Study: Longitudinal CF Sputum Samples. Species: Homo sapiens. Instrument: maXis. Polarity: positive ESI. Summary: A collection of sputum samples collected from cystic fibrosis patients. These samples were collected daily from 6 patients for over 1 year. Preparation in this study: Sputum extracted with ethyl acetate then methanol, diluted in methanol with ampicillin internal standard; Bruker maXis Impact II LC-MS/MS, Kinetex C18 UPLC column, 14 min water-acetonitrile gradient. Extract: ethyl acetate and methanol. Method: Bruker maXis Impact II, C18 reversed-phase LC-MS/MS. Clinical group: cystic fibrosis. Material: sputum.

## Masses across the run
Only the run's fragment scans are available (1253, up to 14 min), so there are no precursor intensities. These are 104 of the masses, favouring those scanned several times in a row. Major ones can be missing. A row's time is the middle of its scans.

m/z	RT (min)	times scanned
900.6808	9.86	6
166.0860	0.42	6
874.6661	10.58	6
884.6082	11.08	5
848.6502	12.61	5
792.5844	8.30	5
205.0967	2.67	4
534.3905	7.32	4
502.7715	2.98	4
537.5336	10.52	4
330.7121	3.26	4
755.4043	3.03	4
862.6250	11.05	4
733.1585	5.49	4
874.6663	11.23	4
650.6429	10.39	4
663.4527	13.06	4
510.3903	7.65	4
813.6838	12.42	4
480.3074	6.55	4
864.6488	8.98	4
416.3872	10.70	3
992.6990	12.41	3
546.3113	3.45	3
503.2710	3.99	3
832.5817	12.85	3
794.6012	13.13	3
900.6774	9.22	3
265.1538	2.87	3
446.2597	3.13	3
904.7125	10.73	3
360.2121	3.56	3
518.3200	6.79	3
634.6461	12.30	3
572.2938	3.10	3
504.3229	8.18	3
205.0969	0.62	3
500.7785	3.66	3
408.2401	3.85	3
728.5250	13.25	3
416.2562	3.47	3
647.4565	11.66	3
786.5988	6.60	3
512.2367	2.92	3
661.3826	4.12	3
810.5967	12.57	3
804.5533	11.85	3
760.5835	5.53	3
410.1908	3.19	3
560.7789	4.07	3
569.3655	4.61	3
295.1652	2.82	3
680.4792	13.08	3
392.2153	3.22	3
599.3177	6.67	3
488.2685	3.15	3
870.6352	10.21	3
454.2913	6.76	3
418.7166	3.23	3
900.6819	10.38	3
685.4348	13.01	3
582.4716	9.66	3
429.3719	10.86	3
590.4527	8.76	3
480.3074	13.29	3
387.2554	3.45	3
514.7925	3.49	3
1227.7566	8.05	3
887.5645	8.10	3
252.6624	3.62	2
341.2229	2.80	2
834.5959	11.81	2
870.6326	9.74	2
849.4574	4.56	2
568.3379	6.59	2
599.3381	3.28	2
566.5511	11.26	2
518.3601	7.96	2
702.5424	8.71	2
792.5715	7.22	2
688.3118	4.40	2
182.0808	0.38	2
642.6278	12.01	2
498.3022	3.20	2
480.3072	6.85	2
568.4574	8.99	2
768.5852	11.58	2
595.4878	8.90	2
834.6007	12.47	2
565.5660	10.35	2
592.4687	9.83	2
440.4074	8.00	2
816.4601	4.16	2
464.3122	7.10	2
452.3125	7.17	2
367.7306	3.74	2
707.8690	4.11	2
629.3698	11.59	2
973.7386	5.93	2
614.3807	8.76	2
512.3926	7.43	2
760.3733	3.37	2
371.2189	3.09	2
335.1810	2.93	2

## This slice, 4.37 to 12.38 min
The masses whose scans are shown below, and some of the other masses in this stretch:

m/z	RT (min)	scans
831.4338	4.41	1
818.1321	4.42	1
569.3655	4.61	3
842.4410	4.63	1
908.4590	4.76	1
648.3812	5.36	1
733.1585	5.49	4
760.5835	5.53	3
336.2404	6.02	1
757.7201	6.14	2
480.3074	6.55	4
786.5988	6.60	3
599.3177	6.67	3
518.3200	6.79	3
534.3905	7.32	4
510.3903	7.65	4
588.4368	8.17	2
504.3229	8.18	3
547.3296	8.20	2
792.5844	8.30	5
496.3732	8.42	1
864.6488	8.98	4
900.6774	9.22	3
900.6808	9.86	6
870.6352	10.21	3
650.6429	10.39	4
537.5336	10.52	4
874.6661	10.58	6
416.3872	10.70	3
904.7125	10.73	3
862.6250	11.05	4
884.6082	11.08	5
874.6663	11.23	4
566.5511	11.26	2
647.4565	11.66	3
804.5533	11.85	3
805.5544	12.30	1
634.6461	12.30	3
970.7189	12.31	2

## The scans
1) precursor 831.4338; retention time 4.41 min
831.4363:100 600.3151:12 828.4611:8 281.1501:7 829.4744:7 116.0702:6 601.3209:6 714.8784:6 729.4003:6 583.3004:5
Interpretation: Low-mass fragments fit 116.0702 C5H10NO2+. Formula: undetermined. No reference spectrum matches.

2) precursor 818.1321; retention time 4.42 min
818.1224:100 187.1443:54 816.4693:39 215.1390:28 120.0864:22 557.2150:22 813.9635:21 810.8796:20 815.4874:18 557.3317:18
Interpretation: Formula: undetermined. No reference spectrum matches.

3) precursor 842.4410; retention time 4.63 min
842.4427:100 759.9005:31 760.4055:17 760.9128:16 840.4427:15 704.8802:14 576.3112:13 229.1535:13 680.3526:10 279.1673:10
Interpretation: Formula: undetermined. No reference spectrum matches.

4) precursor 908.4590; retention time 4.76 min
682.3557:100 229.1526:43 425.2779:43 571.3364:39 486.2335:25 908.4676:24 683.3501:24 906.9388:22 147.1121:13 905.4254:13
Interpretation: Low-mass fragments fit 147.1121 C6H15N2O2+. Formula: undetermined. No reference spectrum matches.

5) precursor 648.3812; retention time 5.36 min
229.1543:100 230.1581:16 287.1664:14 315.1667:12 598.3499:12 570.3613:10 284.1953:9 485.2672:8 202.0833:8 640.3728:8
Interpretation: Formula: undetermined. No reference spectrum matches.

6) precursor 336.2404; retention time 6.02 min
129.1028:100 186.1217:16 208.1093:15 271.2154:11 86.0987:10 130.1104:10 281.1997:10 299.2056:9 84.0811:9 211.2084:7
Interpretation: Low-mass fragments fit 129.1028 C6H13N2O+, 84.0811 C5H10N+. Formula: undetermined. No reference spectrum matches.

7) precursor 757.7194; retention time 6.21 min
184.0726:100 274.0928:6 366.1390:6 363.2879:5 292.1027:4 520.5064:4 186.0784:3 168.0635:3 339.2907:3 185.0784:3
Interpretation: Candidate ion formulas, none certain: C47H98O4P+, score 0.20. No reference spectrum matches.

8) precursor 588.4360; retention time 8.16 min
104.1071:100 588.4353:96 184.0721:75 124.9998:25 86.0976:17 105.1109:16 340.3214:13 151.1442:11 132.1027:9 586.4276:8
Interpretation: Ion C32H63NO6P+, likely [M+H-H2O]+ of C32H64NO7P; structure open. Estimated probability 0.74. Class: Glycerophospholipids.
Fragment ions:
588.4353 = precursor
340.3214 = C21H42NO2+
184.0721 = C5H15NO4P+
132.1027 = C6H14NO2+
124.9998 = C2H6O4P+
104.1071 = C5H14NO+

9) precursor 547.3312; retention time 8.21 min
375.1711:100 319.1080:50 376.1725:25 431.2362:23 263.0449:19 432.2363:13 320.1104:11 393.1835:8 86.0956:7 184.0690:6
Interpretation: Low-mass fragments fit 86.0956 C5H12N+. Formula: undetermined. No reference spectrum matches.

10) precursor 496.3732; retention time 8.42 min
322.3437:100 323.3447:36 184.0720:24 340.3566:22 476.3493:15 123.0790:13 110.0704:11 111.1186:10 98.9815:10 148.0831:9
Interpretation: The ion is C25H55NO6P+. A better scan would help confirm this.

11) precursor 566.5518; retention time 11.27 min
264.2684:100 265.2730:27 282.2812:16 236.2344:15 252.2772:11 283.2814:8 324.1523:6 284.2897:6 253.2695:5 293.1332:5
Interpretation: Likely the lipid Cer 36:1;O2 (C36H71NO3, [M+H]+). Estimated probability 0.74.
Fragment ions:
264.2684 = C18H34N+

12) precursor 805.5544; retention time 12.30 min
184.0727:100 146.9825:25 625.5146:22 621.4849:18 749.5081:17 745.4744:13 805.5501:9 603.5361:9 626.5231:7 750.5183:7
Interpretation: Likely the lipid PC 38:7 (C46H78NO8P, [M+H]+). The selected precursor is its M+1 isotope peak. Estimated probability 0.71.

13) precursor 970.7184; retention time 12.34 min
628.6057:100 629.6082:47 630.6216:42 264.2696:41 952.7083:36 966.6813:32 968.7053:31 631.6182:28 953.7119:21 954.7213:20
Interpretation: Best ion formula, uncertain: C54H100NO13+.

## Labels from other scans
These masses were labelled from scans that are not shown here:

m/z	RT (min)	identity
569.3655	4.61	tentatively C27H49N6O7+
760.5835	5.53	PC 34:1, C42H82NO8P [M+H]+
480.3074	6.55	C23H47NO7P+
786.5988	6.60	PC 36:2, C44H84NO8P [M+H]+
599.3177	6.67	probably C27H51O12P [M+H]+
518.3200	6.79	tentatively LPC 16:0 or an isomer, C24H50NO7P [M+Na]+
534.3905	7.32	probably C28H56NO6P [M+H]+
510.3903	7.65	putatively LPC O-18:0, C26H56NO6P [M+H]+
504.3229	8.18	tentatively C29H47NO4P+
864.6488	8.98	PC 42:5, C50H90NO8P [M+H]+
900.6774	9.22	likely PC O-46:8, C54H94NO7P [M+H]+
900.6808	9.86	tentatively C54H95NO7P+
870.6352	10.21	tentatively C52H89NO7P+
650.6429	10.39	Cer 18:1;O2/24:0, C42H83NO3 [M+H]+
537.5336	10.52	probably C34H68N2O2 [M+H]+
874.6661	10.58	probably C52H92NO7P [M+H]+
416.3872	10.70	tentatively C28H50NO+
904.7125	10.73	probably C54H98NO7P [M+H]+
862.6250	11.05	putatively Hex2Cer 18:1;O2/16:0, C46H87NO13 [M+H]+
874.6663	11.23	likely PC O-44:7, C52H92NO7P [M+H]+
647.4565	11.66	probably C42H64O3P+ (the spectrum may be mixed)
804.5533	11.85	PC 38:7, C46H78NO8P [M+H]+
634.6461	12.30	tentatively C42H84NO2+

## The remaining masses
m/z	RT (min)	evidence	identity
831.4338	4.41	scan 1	unknown
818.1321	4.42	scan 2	unknown
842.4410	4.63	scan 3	unknown
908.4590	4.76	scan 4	unknown
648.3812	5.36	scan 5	unknown
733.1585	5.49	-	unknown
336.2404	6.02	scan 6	unknown
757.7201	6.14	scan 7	unknown
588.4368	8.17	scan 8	probably C32H64NO7P [M+H-H2O]+
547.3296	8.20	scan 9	unknown
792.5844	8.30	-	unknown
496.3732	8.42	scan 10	probably C25H55NO6P+
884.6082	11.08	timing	probably [M+Na]+ of the molecule that gives 862.6250 (putatively Hex2Cer 18:1;O2/16:0)
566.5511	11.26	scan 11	likely Cer 36:1;O2, C36H71NO3 [M+H]+
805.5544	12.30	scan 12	perhaps an isotope peak of C46H79NO8P+
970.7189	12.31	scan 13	tentatively C54H100NO13+

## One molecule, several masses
- At 11.05 min, 2 masses probably come from one molecule, putatively Hex2Cer 18:1;O2/16:0 (C46H87NO13): 862.6250 [M+H]+ and 884.6082 [M+Na]+.